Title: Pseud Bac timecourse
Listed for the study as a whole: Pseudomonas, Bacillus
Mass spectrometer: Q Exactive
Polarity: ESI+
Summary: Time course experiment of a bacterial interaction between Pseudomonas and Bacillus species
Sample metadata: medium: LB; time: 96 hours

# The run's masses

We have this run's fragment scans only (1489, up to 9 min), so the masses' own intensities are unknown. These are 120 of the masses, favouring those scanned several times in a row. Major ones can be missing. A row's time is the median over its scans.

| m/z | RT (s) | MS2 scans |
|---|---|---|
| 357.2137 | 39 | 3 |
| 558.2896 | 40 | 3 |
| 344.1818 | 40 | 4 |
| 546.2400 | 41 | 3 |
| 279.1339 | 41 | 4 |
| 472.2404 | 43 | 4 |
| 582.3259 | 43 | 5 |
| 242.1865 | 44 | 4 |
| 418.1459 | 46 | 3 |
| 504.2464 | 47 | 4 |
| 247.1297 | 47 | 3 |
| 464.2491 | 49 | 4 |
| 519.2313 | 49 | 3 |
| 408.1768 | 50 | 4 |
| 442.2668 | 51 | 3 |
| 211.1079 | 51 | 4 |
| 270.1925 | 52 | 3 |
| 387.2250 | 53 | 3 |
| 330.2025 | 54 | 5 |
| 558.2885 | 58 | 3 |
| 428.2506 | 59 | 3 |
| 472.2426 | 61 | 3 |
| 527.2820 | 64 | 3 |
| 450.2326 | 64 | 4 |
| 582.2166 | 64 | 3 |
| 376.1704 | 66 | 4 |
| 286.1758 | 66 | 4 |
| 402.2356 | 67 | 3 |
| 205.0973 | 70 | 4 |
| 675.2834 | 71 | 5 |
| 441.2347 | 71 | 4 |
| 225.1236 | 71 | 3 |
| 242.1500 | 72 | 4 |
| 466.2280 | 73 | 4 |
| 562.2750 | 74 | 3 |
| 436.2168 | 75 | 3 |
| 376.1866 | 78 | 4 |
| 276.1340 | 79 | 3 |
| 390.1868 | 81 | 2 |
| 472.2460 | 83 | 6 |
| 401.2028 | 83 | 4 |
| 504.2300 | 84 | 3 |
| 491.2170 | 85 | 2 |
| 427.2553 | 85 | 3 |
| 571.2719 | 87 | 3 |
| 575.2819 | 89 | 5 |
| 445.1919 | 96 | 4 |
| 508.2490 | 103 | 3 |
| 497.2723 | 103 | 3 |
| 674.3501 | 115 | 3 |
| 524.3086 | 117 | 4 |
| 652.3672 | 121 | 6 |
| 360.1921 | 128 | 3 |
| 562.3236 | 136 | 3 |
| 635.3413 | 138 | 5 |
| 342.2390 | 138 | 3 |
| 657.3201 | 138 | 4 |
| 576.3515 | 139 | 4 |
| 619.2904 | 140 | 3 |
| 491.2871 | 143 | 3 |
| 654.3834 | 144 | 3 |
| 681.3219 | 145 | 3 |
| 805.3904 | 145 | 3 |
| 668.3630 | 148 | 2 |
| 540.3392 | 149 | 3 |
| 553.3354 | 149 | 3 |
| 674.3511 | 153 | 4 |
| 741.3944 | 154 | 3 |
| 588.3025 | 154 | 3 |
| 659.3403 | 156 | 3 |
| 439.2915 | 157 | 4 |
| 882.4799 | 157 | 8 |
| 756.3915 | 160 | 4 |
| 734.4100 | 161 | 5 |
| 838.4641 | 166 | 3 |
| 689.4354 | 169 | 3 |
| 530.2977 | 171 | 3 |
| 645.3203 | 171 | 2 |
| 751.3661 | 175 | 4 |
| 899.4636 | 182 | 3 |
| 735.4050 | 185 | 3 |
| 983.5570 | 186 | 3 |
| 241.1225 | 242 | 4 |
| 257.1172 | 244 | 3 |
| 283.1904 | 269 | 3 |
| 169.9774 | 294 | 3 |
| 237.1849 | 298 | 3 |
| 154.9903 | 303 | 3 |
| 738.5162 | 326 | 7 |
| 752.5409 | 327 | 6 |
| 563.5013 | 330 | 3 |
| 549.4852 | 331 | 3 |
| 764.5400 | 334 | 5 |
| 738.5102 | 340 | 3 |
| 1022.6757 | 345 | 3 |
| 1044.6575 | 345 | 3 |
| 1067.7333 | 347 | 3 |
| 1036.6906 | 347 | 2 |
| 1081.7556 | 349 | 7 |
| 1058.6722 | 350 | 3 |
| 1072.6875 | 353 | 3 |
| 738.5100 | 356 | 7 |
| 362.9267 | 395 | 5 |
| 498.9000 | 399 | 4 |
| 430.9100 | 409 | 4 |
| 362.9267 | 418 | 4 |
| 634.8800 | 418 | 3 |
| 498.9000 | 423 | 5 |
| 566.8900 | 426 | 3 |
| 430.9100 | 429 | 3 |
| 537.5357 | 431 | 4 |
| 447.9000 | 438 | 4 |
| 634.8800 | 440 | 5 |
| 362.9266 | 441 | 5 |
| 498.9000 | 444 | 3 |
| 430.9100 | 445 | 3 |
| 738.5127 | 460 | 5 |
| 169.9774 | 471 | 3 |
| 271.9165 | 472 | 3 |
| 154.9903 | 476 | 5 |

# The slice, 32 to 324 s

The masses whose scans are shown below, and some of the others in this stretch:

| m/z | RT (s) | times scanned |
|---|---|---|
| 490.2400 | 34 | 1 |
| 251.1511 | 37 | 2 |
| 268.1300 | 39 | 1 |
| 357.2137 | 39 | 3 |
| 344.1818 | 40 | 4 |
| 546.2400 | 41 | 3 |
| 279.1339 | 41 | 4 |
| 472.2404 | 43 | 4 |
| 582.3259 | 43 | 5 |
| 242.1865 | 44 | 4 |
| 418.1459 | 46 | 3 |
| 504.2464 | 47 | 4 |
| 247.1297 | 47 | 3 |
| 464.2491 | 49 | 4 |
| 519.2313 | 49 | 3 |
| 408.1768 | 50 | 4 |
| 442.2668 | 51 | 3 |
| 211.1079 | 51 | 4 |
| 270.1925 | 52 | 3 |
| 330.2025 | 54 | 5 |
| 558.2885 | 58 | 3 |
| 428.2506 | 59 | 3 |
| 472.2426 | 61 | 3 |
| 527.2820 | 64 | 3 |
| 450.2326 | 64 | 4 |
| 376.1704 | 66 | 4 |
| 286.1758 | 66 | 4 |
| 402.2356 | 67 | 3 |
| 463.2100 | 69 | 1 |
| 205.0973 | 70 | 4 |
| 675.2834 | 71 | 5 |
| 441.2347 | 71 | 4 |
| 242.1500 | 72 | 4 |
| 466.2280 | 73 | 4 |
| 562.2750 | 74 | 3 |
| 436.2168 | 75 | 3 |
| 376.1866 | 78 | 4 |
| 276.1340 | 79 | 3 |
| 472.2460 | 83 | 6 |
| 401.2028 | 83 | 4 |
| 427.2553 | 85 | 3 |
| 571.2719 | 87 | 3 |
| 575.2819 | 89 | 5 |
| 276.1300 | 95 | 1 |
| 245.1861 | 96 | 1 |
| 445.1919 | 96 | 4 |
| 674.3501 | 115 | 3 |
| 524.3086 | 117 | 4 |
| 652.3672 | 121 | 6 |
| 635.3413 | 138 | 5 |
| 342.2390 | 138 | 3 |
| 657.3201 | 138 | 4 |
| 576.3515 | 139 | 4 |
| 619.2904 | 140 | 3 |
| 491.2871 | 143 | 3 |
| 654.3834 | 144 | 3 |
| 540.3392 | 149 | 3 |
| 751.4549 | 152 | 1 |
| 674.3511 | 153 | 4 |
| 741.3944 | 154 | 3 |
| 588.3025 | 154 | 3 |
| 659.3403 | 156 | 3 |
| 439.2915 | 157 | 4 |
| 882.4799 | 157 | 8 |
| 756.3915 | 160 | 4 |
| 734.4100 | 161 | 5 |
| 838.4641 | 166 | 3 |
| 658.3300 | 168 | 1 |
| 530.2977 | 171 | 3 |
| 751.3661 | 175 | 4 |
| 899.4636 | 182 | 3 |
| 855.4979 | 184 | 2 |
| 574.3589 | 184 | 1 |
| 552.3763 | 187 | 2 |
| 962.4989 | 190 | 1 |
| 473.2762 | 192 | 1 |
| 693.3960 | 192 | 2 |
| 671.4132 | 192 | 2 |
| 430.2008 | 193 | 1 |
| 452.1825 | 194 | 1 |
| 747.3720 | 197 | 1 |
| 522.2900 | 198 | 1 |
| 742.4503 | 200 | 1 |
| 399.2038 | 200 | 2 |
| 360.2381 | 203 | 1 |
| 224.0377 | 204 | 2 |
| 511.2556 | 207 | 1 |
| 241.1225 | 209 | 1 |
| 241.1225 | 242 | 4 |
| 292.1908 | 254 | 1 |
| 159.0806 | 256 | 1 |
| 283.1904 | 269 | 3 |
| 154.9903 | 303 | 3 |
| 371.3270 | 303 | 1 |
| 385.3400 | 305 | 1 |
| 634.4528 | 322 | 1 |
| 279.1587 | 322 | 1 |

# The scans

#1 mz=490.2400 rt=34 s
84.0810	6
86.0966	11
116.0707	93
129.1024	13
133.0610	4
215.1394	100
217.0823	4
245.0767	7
Tentative formulas, best first: C21H36N3O10+ 0.53. If right, neutral C21H35N3O10, [M+H]+. If C21H36N3O10+: fragment formulas: 245.0767 C9H13N2O6+, 217.0823 C8H13N2O5+, 215.1394 C10H19N2O3+, 133.0610 C4H9N2O3+, 129.1024 C6H13N2O+, 116.0707 C5H10NO2+, 86.0966 C5H12N+, 84.0810 C5H10N+. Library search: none.

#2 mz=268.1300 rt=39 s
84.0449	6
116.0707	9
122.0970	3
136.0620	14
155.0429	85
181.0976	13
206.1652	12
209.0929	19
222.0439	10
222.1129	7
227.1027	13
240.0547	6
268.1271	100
Small ions: 136.0620 C5H6N5+, 116.0707 C5H10NO2+, 84.0449 C4H6NO+. Possible markers: 136.0620 (protonated adenine). No confident formula. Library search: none.

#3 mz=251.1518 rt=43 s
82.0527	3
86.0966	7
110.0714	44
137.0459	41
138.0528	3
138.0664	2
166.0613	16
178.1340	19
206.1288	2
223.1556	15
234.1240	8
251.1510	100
Small ions: 138.0664 C6H8N3O+, 137.0459 C5H5N4O+, 110.0714 C5H8N3+, 86.0966 C5H12N+. Possible markers: 110.0714 (histidine immonium), 86.0966 (leucine or isoleucine immonium). No confident formula. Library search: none.

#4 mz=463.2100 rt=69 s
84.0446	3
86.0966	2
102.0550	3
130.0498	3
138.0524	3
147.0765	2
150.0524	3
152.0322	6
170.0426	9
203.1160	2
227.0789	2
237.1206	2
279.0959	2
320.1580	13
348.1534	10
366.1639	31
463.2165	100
Small ions: 147.0765 C5H11N2O3+, 130.0498 C5H8NO3+, 102.0550 C4H8NO2+, 86.0966 C5H12N+, 84.0446 C4H6NO+. No confident formula. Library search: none.

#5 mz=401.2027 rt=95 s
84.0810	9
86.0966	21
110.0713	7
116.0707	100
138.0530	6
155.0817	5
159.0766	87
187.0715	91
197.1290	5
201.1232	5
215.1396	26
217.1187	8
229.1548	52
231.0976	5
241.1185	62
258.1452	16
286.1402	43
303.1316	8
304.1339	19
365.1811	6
Best ion formula, uncertain: C17H29N4O7+. Estimated probability 0.63.
Fragment ions:
  m/z 84.0810 C5H10N+
  m/z 86.0966 C5H12N+
  m/z 110.0713 C5H8N3+
  m/z 116.0707 C5H10NO2+
  m/z 155.0817 C7H11N2O2+
  m/z 159.0766 C6H11N2O3+
  m/z 187.0715 C7H11N2O4+
  m/z 197.1290 C10H17N2O2+
  m/z 201.1232 C9H17N2O3+
  m/z 215.1396 C10H19N2O3+
  m/z 217.1187 C9H17N2O4+
  m/z 229.1548 C11H21N2O3+
  m/z 231.0976 C9H15N2O5+
  m/z 241.1185 C11H17N2O4+
  m/z 258.1452 C11H20N3O4+
  m/z 286.1402 C12H20N3O5+
  m/z 365.1811 C17H25N4O5+ loss of 2 H2O

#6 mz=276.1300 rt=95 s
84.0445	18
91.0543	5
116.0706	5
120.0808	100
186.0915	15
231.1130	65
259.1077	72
Small ions: 120.0808 C8H10N+, 84.0445 C4H6NO+. Possible markers: 120.0808 (phenylalanine immonium), 84.0445 (glutamate or glutamine fragment). No confident formula. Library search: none.

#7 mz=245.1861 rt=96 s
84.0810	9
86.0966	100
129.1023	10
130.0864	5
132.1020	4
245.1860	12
Tentatively Leucylleucine, CC(C)CC(N)C(=O)NC(CC(C)C)C(=O)O or a related isomer (C12H24N2O3, [M+H]+). Estimated probability 0.69.
Chance of each structure for C12H24N2O3 [M+H]+:
  0.12 Leucylleucine, CC(C)CC(N)C(=O)NC(CC(C)C)C(=O)O
  0.06 Isoleucylisoleucine, CCC(C)C(N)C(=O)NC(C(=O)O)C(C)CC
  0.06 H-Leu-Ile-OH, CCC(C)C(NC(=O)C(N)CC(C)C)C(=O)O
  0.03 H-Ile-Leu-OH, CCC(C)C(N)C(=O)NC(CC(C)C)C(=O)O
  0.73 not listed
Fragment ions:
  m/z 84.0810 C5H10N+
  m/z 86.0966 C5H12N+
  m/z 129.1023 C6H13N2O+
  m/z 130.0864 C6H12NO2+
  m/z 132.1020 C6H14NO2+
  m/z 245.1860 precursor

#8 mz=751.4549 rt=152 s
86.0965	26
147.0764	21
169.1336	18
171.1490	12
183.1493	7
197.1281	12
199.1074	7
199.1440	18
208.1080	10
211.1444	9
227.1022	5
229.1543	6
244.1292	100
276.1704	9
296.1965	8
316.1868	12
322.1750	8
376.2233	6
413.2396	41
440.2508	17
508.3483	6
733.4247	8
Small ions: 171.1490 C9H19N2O+, 169.1336 C9H17N2O+, 147.0764 C5H11N2O3+, 86.0965 C5H12N+. Possible markers: 86.0965 (leucine or isoleucine immonium). No confident formula. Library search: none.

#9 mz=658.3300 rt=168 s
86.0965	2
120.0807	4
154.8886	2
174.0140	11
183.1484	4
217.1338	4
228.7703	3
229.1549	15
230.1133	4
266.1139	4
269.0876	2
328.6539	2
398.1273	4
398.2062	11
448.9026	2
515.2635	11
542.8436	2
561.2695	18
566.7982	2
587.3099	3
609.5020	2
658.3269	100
Small ions: 120.0807 C8H10N+, 86.0965 C5H12N+. Possible markers: 120.0807 (phenylalanine immonium). No confident formula. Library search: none.

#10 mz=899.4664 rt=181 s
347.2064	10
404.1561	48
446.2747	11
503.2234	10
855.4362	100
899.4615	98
Best ion formula, uncertain: C45H64N8NaO10+. A better scan would help confirm this. Estimated probability 0.70.
Chance of each structure for C45H64N8O10 [M+Na]+:
  0.10 Spinorphin, CC(C)CC(N)C(=O)NC(C(=O)NC(C(=O)NC(Cc1ccc(O)cc1)C(=O)N1CCCC1C(=O)NC(Cc1c[nH]c2ccccc12)C(=O)NC(C(=O)O)C(C)O)C(C)C)C(C)C
  0.90 not listed
Fragment ions:
  m/z 855.4362 C43H60N8NaO9+ loss of C2H4O
  m/z 899.4615 precursor

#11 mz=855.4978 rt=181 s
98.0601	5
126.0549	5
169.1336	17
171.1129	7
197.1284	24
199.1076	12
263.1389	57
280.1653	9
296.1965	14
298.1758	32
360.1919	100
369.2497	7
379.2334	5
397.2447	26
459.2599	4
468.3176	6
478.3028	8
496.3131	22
Tentatively CC(C)C(NC(=O)C(NC(=O)C1CCCN1C(=O)C(N)C(C)O)C(C)C)C(=O)NC(C(=O)N1CCCC1C(=O)N1CCCC1C(=O)NC(Cc1ccccc1)C(=O)O)C(C)C or a related isomer (C43H66N8O10, [M+H]+). Estimated probability 0.64. Likely class: Polypeptides.
Fragment ions:
  m/z 98.0601 C5H8NO+
  m/z 126.0549 C6H8NO2+
  m/z 169.1336 C9H17N2O+
  m/z 171.1129 C8H15N2O2+
  m/z 197.1284 C10H17N2O2+
  m/z 199.1076 C9H15N2O3+
  m/z 263.1389 C14H19N2O3+
  m/z 280.1653 C14H22N3O3+
  m/z 296.1965 C15H26N3O3+
  m/z 298.1758 C14H24N3O4+
  m/z 360.1919 C19H26N3O4+

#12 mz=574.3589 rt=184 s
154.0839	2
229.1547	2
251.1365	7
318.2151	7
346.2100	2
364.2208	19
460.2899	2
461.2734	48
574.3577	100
C28H49N5NaO6+; most likely C28H49N5O6 as [M+Na]+. No structure assigned. Estimated probability 0.95.
Chance of each structure for C28H49N5O6 [M+Na]+:
  0.14 CCC(C)C(N)C(=O)N1CCCC1C(=O)NC(C(=O)N1CCCC1C(=O)NC(C(=O)O)C(C)CC)C(C)CC (in silico)
  0.07 CC(C)CC(N)C(=O)N1CCCC1C(=O)NC(CC(C)C)C(=O)N1CCCC1C(=O)NC(CC(C)C)C(=O)O
  0.79 not listed
Fragment ions:
  m/z 154.0839 C6H13NNaO2+
  m/z 229.1547 C11H21N2O3+
  m/z 251.1365 C11H20N2NaO3+
  m/z 318.2151 C16H29N3NaO2+
  m/z 364.2208 C17H31N3NaO4+
  m/z 460.2899 C22H39N5NaO4+
  m/z 461.2734 C22H38N4NaO5+
  m/z 574.3577 precursor

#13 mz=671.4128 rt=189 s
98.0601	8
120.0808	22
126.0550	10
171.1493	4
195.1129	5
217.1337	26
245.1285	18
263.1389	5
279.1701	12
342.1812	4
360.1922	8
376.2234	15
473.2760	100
C35H55N6O7+; most likely C35H54N6O7 as [M+H]+. No structure assigned. Estimated probability 1.00. Likely class: Polypeptides.
Chance of each structure for C35H54N6O7 [M+H]+:
  0.47 CC(C)CC(NC(=O)C(Cc1ccccc1)NC(=O)C1CCCN1C(=O)C1CCCN1C(=O)C(NC(=O)C(N)C(C)C)C(C)C)C(=O)O
  0.03 CCC(C)C(NC(=O)C(Cc1ccccc1)NC(=O)C1CCCN1C(=O)C1CCCN1C(=O)C(NC(=O)C(N)C(C)C)C(C)C)C(=O)O (in silico)
  0.50 not listed
Fragment ions:
  m/z 98.0601 C5H8NO+
  m/z 120.0808 C8H10N+
  m/z 126.0550 C6H8NO2+
  m/z 171.1493 C9H19N2O+
  m/z 195.1129 C10H15N2O2+
  m/z 217.1337 C13H17N2O+
  m/z 245.1285 C14H17N2O2+
  m/z 263.1389 C14H19N2O3+
  m/z 279.1701 C15H23N2O3+
  m/z 342.1812 C19H24N3O3+
  m/z 360.1922 C19H26N3O4+
  m/z 376.2234 C20H30N3O4+
  m/z 473.2760 C25H37N4O5+

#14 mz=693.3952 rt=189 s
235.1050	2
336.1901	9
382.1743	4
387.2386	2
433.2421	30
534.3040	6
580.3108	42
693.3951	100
Appears at about the same time as scan 13, and the two masses fit one molecule, C35H54N6O7, as [M+H]+ there and [M+Na]+ here. That would make the ion C35H54N6NaO7+.
Chance of each structure for C35H54N6O7 [M+Na]+:
  0.45 CC(C)CC(NC(=O)C(Cc1ccccc1)NC(=O)C1CCCN1C(=O)C1CCCN1C(=O)C(NC(=O)C(N)C(C)C)C(C)C)C(=O)O
  0.05 CCC(C)C(NC(=O)C(Cc1ccccc1)NC(=O)C1CCCN1C(=O)C1CCCN1C(=O)C(NC(=O)C(N)C(C)C)C(C)C)C(=O)O (in silico)
  0.50 not listed
Fragment ions:
  m/z 235.1050 C10H16N2NaO3+
  m/z 336.1901 C15H27N3NaO4+
  m/z 382.1743 C19H25N3NaO4+
  m/z 534.3040 C28H41N5NaO4+
  m/z 580.3108 C29H43N5NaO6+
  m/z 693.3951 precursor

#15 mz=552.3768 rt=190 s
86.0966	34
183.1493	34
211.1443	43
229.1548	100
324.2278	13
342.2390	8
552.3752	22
Comes out with scan 12, and together they fit one molecule, C28H49N5O6, as [M+Na]+ there and [M+H]+ here. So this ion is probably C28H50N5O6+.
Chance of each structure for C28H49N5O6 [M+H]+:
  0.33 CC(C)CC(N)C(=O)N1CCCC1C(=O)NC(CC(C)C)C(=O)N1CCCC1C(=O)NC(CC(C)C)C(=O)O
  0.10 CCC(C)C(N)C(=O)N1CCCC1C(=O)NC(C(=O)N1CCCC1C(=O)NC(C(=O)O)C(C)CC)C(C)CC (in silico)
  0.57 not listed
Fragment ions:
  m/z 86.0966 C5H12N+
  m/z 183.1493 C10H19N2O+
  m/z 211.1443 C11H19N2O2+
  m/z 229.1548 C11H21N2O3+
  m/z 324.2278 C17H30N3O3+
  m/z 342.2390 C17H32N3O4+
  m/z 552.3752 precursor

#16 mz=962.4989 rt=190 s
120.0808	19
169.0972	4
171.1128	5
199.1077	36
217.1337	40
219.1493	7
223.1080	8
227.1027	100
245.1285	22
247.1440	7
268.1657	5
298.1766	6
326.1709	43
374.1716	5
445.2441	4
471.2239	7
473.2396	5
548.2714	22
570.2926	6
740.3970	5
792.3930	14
C48H68N9O12+; most likely C48H67N9O12 as [M+H]+. No structure assigned. Estimated probability 0.93.
Chance of each structure for C48H67N9O12 [M+H]+:
  0.11 CC(NC(=O)C(N)C(C)C)C(=O)N1CCCC1C(=O)NC(Cc1ccccc1)C(=O)N1CCCC1C(=O)NC(CCC(=O)O)C(=O)NC(C(=O)NC(Cc1ccccc1)C(=O)NCC(=O)O)C(C)C (in silico)
  0.89 not listed
Fragment ions:
  m/z 120.0808 C8H10N+
  m/z 169.0972 C8H13N2O2+
  m/z 171.1128 C8H15N2O2+
  m/z 199.1077 C9H15N2O3+
  m/z 217.1337 C13H17N2O+
  m/z 219.1493 C13H19N2O+
  m/z 223.1080 C11H15N2O3+
  m/z 227.1027 C10H15N2O4+
  m/z 245.1285 C14H17N2O2+
  m/z 247.1440 C14H19N2O2+
  m/z 268.1657 C13H22N3O3+
  m/z 326.1709 C15H24N3O5+

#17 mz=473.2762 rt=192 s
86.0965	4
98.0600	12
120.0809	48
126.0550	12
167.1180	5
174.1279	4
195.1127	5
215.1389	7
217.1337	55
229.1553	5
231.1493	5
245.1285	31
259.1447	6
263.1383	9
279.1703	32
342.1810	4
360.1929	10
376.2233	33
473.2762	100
C25H37N4O5+; most likely C25H36N4O5 as [M+H]+. No structure assigned. Estimated probability 0.97.
Chance of each structure for C25H36N4O5 [M+H]+:
  0.06 CCC(C)C(NC(=O)C(Cc1ccccc1)NC(=O)C1CCCN1C(=O)C1CCCN1)C(=O)O (in silico)
  0.05 CC(C)CC(NC(=O)C(Cc1ccccc1)NC(=O)C1CCCN1C(=O)C1CCCN1)C(=O)O (in silico)
  0.89 not listed
Fragment ions:
  m/z 86.0965 C5H12N+
  m/z 98.0600 C5H8NO+
  m/z 120.0809 C8H10N+
  m/z 126.0550 C6H8NO2+
  m/z 167.1180 C9H15N2O+
  m/z 174.1279 C12H16N+
  m/z 195.1127 C10H15N2O2+
  m/z 215.1389 C10H19N2O3+
  m/z 217.1337 C13H17N2O+
  m/z 229.1553 C11H21N2O3+
  m/z 231.1493 C14H19N2O+
  m/z 245.1285 C14H17N2O2+
  m/z 259.1447 C15H19N2O2+
  m/z 263.1383 C14H19N2O3+
  m/z 279.1703 C15H23N2O3+
  m/z 342.1810 C19H24N3O3+
  m/z 360.1929 C19H26N3O4+
  m/z 376.2233 C20H30N3O4+ loss of C5H7NO
  m/z 473.2762 precursor

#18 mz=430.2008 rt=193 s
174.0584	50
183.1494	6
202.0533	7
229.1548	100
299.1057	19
C19H32N3O6S+; most likely C19H31N3O6S as [M+H]+. No structure assigned. Estimated probability 0.92. Likely class: Carboxylic acids and derivatives.
Fragment ions:
  m/z 174.0584 C7H12NO2S+
  m/z 183.1494 C10H19N2O+
  m/z 202.0533 C8H12NO3S+
  m/z 229.1548 C11H21N2O3+
  m/z 299.1057 C13H19N2O4S+

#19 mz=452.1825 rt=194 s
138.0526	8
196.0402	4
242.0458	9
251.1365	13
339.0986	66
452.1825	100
Comes out with scan 18, and the two masses fit one molecule, C19H31N3O6S, as [M+H]+ there and [M+Na]+ here. That would make the ion C19H31N3NaO6S+.
Fragment ions:
  m/z 138.0526 C5H9NNaO2+
  m/z 251.1365 C11H20N2NaO3+
  m/z 339.0986 C13H20N2NaO5S+
  m/z 452.1825 precursor

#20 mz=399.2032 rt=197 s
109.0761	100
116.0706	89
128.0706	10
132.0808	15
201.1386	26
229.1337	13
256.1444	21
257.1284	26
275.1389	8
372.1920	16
C21H27N4O4+; most likely C21H26N4O4 as [M+H]+. No structure assigned. Estimated probability 0.99.
Chance of each structure for C21H26N4O4 [M+H]+:
  0.17 N#CCN1CCCC1C(=O)NC(Cc1ccccc1)C(=O)N1CCCC1C(=O)O (in silico)
  0.83 not listed
Fragment ions:
  m/z 109.0761 C6H9N2+
  m/z 116.0706 C5H10NO2+
  m/z 128.0706 C6H10NO2+
  m/z 132.0808 C9H10N+
  m/z 201.1386 C13H17N2+
  m/z 229.1337 C14H17N2O+
  m/z 256.1444 C15H18N3O+
  m/z 257.1284 C15H17N2O2+
  m/z 275.1389 C15H19N2O3+
  m/z 372.1920 C20H26N3O4+ loss of HCN

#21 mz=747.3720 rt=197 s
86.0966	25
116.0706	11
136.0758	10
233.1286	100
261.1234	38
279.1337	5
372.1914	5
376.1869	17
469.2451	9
C39H51N6O9+; most likely C39H50N6O9 as [M+H]+. No structure assigned. Estimated probability 0.97. Likely class: Polypeptides.
Chance of each structure for C39H50N6O9 [M+H]+:
  0.18 CC(C)CC(NC(=O)C(Cc1ccccc1)NC(=O)C1CCC(=O)N1)C(=O)N1CCCC1C(=O)NC(Cc1ccc(O)cc1)C(=O)N1CCCC1C(=O)O (in silico)
  0.82 not listed
Fragment ions:
  m/z 86.0966 C5H12N+
  m/z 116.0706 C5H10NO2+
  m/z 136.0758 C8H10NO+
  m/z 233.1286 C13H17N2O2+
  m/z 261.1234 C14H17N2O3+
  m/z 279.1337 C14H19N2O4+
  m/z 372.1914 C20H26N3O4+
  m/z 376.1869 C19H26N3O5+

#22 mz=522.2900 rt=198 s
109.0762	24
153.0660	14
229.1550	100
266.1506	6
Small ions: 153.0660 C7H9N2O2+, 109.0762 C6H9N2+. No confident formula. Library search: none.

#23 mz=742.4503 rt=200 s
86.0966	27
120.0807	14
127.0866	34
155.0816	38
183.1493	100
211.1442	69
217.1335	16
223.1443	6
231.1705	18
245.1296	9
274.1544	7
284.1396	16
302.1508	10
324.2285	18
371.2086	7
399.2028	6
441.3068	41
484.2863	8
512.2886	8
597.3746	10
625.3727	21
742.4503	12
C38H60N7O8+; most likely C38H59N7O8 as [M+H]+. No structure assigned. Estimated probability 0.96. Likely class: Polypeptides.
Chance of each structure for C38H59N7O8 [M+H]+:
  0.48 CCC(C)C(NC(=O)C(NC(=O)C1CCCN1C(=O)C(Cc1ccccc1)NC(=O)C1CCCN1C(=O)CN)C(C)CC)C(=O)NC(C(=O)O)C(C)C
  0.12 CCC(C)C(NC(=O)C1CCCN1C(=O)C(Cc1ccccc1)NC(=O)C1CCCN1C(=O)CN)C(=O)NC(CC(C)C)C(=O)NC(C(=O)O)C(C)C
  0.40 not listed
Fragment ions:
  m/z 86.0966 C5H12N+
  m/z 120.0807 C8H10N+
  m/z 127.0866 C6H11N2O+
  m/z 155.0816 C7H11N2O2+
  m/z 183.1493 C10H19N2O+
  m/z 211.1442 C11H19N2O2+
  m/z 217.1335 C13H17N2O+
  m/z 223.1443 C12H19N2O2+
  m/z 231.1705 C11H23N2O3+
  m/z 245.1296 C14H17N2O2+
  m/z 274.1544 C15H20N3O2+
  m/z 284.1396 C16H18N3O2+
  m/z 302.1508 C16H20N3O3+
  m/z 324.2285 C17H30N3O3+
  m/z 371.2086 C20H27N4O3+
  m/z 441.3068 C22H41N4O5+
  m/z 484.2863 C21H38N7O6+
  m/z 597.3746 C32H49N6O5+
  m/z 742.4503 precursor

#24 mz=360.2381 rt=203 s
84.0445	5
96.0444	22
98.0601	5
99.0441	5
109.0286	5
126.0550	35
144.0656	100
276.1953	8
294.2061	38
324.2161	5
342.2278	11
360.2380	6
Composition C18H34NO6+; not identified further. Estimated probability 1.00.
Fragment ions:
  m/z 84.0445 C4H6NO+
  m/z 96.0444 C5H6NO+
  m/z 98.0601 C5H8NO+
  m/z 99.0441 C5H7O2+
  m/z 109.0286 C6H5O2+
  m/z 126.0550 C6H8NO2+
  m/z 144.0656 C6H10NO3+
  m/z 276.1953 C17H26NO2+
  m/z 294.2061 C17H28NO3+
  m/z 324.2161 C18H30NO4+ loss of 2 H2O
  m/z 342.2278 C18H32NO5+ loss of H2O
  m/z 360.2380 precursor

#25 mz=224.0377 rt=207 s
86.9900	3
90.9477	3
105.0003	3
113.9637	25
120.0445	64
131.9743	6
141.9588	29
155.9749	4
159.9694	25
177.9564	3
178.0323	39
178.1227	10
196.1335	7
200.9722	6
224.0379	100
[M+H]+ of C10H9NO3S: Dihydroaeruginoic acid, O=C(O)C1CSC(c2ccccc2O)=N1. Estimated probability 0.91. Likely class: Carboxylic acids and derivatives.
Chance of each structure for C10H9NO3S [M+H]+:
  0.91 Dihydroaeruginoic acid, O=C(O)C1CSC(c2ccccc2O)=N1
  0.09 not listed
Fragment ions:
  m/z 86.9900 C3H3OS+
  m/z 105.0003 C3H5O2S+
  m/z 113.9637 C3NO2S+
  m/z 120.0445 C7H6NO+
  m/z 131.9743 C3H2NO3S+ loss of C7H8
  m/z 141.9588 C4NO3S+ loss of C6H10
  m/z 178.0323 C9H8NOS+ loss of CH2O2
  m/z 224.0379 precursor

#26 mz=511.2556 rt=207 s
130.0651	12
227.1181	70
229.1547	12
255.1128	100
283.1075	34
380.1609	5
C27H35N4O6+; most likely C27H34N4O6 as [M+H]+. No structure assigned. Estimated probability 0.95.
Fragment ions:
  m/z 130.0651 C9H8N+
  m/z 227.1181 C14H15N2O+
  m/z 229.1547 C11H21N2O3+
  m/z 255.1128 C15H15N2O2+
  m/z 283.1075 C16H15N2O3+
  m/z 380.1609 C21H22N3O4+

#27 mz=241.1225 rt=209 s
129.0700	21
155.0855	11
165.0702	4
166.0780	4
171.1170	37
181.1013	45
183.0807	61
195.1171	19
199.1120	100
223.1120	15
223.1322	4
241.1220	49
Composition C16H17O2+; not identified further. Estimated probability 1.00.
Fragment ions:
  m/z 129.0700 C10H9+
  m/z 155.0855 C12H11+ loss of C4H6O2
  m/z 165.0702 C13H9+ loss of C3H8O2
  m/z 171.1170 C13H15+ loss of C3H2O2
  m/z 181.1013 C14H13+ loss of C2H4O2
  m/z 183.0807 C13H11O+ loss of C3H6O
  m/z 195.1171 C15H15+ loss of CH2O2
  m/z 199.1120 C14H15O+ loss of C2H2O
  m/z 223.1120 C16H15O+ loss of H2O
  m/z 241.1220 precursor

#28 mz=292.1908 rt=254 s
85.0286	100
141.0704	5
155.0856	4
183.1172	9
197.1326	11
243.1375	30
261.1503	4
Tentative formulas, best first: C17H26NO3+ 0.89. If right, neutral C17H25NO3, [M+H]+. If C17H26NO3+: assigned product ions: 243.1375 C16H19O2+, 197.1326 C15H17+, 183.1172 C14H15+, 155.0856 C12H11+, 141.0704 C11H9+, 85.0286 C4H5O2+. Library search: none.

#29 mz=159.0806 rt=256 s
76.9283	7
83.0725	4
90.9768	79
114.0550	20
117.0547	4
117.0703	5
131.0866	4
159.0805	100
Best ion formula, uncertain: C11H11O+. May be an in-source fragment.

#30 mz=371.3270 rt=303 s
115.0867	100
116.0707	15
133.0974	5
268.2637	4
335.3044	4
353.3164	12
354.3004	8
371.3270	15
Composition C21H43N2O3+; not identified further. Estimated probability 1.00. Likely class: Carboxylic acids and derivatives.
Fragment ions:
  m/z 115.0867 C5H11N2O+
  m/z 116.0707 C5H10NO2+
  m/z 133.0974 C5H13N2O2+
  m/z 268.2637 C17H34NO+
  m/z 353.3164 C21H41N2O2+ loss of H2O
  m/z 354.3004 C21H40NO3+ loss of NH3
  m/z 371.3270 precursor

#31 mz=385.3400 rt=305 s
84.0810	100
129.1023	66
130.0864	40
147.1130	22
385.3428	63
Small ions: 147.1130 C6H15N2O2+, 130.0864 C6H12NO2+, 129.1023 C6H13N2O+, 84.0810 C5H10N+. Possible markers: 84.0810 (lysine or pipecolate immonium). No confident formula. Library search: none.

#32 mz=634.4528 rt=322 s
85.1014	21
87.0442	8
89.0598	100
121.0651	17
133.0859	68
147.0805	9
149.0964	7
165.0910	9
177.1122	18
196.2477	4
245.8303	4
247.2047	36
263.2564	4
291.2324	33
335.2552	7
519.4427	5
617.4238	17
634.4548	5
[M+NH4]+ of C33H60O10; best candidate, uncertain: Nonoxynol-9, CCCCCCCCCc1ccc(OCCOCCOCCOCCOCCOCCOCCOCCOCCO)cc1. Estimated probability 0.52.
Chance of each structure for C33H60O10 [M+NH4]+:
  0.52 Nonoxynol-9, CCCCCCCCCc1ccc(OCCOCCOCCOCCOCCOCCOCCOCCOCCO)cc1
  0.08 CCCCCCC(C)(C)c1ccc(OCCOCCOCCOCCOCCOCCOCCOCCOCCO)cc1
  0.06 CCC(C)CC(C)(CC)c1ccc(OCCOCCOCCOCCOCCOCCOCCOCCOCCO)cc1
  0.06 CCC(C)CCC(CC)c1ccc(OCCOCCOCCOCCOCCOCCOCCOCCOCCO)cc1
  0.28 not listed
Fragment ions:
  m/z 85.1014 C6H13+
  m/z 87.0442 C4H7O2+
  m/z 89.0598 C4H9O2+
  m/z 121.0651 C8H9O+
  m/z 133.0859 C6H13O3+
  m/z 147.0805 C10H11O+
  m/z 149.0964 C10H13O+
  m/z 165.0910 C10H13O2+
  m/z 177.1122 C8H17O4+
  m/z 291.2324 C19H31O2+
  m/z 634.4548 precursor

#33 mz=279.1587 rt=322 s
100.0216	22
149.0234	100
C16H23O4+; most likely C16H22O4 as [M+H]+. No structure assigned. Estimated probability 0.78.
Fragment ions:
  m/z 149.0234 C8H5O3+

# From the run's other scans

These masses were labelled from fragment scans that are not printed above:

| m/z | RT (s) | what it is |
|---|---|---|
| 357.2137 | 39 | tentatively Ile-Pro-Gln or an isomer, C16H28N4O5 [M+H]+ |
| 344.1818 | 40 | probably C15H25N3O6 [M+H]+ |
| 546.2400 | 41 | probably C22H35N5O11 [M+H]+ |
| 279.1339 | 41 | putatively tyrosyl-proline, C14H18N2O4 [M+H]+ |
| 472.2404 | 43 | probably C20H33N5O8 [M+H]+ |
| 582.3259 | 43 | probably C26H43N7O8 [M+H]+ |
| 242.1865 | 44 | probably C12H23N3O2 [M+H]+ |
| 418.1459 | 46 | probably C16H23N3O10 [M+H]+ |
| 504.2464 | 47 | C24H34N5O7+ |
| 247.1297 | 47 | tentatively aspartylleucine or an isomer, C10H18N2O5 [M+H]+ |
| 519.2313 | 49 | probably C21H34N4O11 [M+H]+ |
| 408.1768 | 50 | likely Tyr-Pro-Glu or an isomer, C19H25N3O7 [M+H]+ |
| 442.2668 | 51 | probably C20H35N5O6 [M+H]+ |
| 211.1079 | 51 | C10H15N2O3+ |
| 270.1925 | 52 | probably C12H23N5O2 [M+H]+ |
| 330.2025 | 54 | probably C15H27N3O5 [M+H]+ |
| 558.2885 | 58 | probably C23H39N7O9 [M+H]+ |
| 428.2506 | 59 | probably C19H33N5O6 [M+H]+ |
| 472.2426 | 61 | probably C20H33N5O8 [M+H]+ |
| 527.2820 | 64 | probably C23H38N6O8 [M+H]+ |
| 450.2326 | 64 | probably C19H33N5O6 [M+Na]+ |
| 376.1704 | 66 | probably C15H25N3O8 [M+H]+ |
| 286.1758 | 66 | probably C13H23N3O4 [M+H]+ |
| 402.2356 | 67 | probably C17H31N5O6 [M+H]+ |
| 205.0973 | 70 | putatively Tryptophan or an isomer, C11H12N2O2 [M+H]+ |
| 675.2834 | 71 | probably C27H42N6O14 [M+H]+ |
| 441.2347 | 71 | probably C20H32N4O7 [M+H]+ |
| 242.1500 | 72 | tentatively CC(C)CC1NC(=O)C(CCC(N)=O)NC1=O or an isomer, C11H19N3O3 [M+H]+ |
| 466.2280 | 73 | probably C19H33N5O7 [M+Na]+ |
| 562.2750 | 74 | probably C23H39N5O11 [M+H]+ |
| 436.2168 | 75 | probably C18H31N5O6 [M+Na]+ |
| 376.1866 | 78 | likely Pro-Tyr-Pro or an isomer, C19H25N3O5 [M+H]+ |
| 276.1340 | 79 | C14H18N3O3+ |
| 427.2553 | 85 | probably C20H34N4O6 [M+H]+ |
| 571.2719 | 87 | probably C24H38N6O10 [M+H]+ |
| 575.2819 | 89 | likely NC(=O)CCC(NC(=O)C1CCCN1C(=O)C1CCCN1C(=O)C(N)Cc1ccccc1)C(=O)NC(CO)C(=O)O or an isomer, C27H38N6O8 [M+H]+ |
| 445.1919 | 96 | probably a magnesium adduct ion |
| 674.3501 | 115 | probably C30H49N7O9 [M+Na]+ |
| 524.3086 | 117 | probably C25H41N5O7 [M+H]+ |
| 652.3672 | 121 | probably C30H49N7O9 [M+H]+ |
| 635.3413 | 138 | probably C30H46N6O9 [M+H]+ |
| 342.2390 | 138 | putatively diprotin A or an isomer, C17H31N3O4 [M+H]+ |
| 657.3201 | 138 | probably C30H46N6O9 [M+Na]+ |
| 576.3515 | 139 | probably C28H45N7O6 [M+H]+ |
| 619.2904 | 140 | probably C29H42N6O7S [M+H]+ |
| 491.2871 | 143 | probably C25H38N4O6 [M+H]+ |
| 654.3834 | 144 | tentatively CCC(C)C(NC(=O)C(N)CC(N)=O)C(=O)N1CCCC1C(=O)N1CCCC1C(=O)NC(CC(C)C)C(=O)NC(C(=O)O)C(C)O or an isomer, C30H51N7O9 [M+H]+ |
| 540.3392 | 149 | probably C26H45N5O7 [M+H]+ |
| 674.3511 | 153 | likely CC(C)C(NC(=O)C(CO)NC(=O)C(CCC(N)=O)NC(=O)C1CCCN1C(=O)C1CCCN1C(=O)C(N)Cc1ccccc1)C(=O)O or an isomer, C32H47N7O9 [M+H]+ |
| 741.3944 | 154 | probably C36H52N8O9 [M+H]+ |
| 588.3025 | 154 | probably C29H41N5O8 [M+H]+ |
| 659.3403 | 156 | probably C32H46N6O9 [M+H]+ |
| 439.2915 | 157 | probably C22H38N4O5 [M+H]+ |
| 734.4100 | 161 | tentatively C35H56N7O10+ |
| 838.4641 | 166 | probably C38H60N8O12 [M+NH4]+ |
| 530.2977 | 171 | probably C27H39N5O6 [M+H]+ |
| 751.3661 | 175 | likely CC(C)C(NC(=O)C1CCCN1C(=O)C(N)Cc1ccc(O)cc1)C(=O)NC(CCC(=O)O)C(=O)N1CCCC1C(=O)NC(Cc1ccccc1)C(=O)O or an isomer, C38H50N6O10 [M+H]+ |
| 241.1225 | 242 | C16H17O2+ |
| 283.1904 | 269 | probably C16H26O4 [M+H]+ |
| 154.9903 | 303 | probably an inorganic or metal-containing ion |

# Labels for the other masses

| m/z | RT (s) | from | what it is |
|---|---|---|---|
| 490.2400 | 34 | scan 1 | unassigned |
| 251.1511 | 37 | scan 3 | unassigned |
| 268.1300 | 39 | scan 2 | unassigned |
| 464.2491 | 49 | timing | probably [M+Na]+ of the molecule that gives 442.2668 (C20H35N5O6) |
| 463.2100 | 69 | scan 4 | unassigned |
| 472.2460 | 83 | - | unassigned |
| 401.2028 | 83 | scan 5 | tentatively C17H29N4O7+ |
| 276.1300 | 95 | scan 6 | unassigned |
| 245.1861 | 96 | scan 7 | tentatively Leucylleucine or an isomer, C12H24N2O3 [M+H]+ |
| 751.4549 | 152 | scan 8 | unassigned |
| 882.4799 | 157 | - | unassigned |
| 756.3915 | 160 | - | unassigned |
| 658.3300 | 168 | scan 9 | unassigned |
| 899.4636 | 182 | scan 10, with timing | tentatively C45H64N8NaO10+, though it may just be [M+2Na-H]+ of the molecule that gives 855.4979 (C43H66N8O10) |
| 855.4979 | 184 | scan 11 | tentatively CC(C)C(NC(=O)C(NC(=O)C1CCCN1C(=O)C(N)C(C)O)C(C)C)C(=O)NC(C(=O)N1CCCC1C(=O)N1CCCC1C(=O)NC(Cc1ccccc1)C(=O)O)C(C)C or an isomer, C43H66N8O10 [M+H]+ |
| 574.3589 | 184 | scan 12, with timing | probably [M+Na]+ of the molecule that gives 552.3763 (C28H49N5O6) |
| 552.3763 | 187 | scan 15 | probably C28H49N5O6 [M+H]+ |
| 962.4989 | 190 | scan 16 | probably C48H67N9O12 [M+H]+ |
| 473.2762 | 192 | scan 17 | probably C25H36N4O5 [M+H]+ |
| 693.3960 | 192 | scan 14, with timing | probably [M+Na]+ of the molecule that gives 671.4132 (C35H54N6O7) |
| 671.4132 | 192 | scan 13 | probably C35H54N6O7 [M+H]+ |
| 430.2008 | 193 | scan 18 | probably C19H31N3O6S [M+H]+ |
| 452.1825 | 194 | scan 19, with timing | probably [M+Na]+ of the molecule that gives 430.2008 (C19H31N3O6S) |
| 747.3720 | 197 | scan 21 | probably C39H50N6O9 [M+H]+ |
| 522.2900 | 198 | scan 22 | unassigned |
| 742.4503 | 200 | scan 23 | probably C38H59N7O8 [M+H]+ |
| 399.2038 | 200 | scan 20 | probably C21H26N4O4 [M+H]+ |
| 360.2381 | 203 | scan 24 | C18H34NO6+ |
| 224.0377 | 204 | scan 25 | Dihydroaeruginoic acid, C10H9NO3S [M+H]+ |
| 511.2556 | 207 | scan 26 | probably C27H34N4O6 [M+H]+ |
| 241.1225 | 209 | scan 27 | C16H17O2+ |
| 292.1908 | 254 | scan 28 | unassigned |
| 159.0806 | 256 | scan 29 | tentatively C11H11O+ |
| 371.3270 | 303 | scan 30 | C21H43N2O3+ |
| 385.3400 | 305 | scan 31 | unassigned |
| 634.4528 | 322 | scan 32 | tentatively Nonoxynol-9, C33H60O10 [M+NH4]+, usually a lab contaminant |
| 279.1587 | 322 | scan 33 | probably C16H22O4 [M+H]+ |

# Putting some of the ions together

- At 51 s, 2 masses probably come from one molecule, C20H35N5O6: 442.2668 [M+H]+ and 464.2491 [M+Na]+.
- At 187 s, 2 masses probably come from one molecule, C28H49N5O6: 552.3763 [M+H]+ and 574.3589 [M+Na]+.
- At 192 s, 2 masses probably come from one molecule, C35H54N6O7: 671.4132 [M+H]+ and 693.3960 [M+Na]+.
- At 193 s, 2 masses probably come from one molecule, C19H31N3O6S: 430.2008 [M+H]+ and 452.1825 [M+Na]+.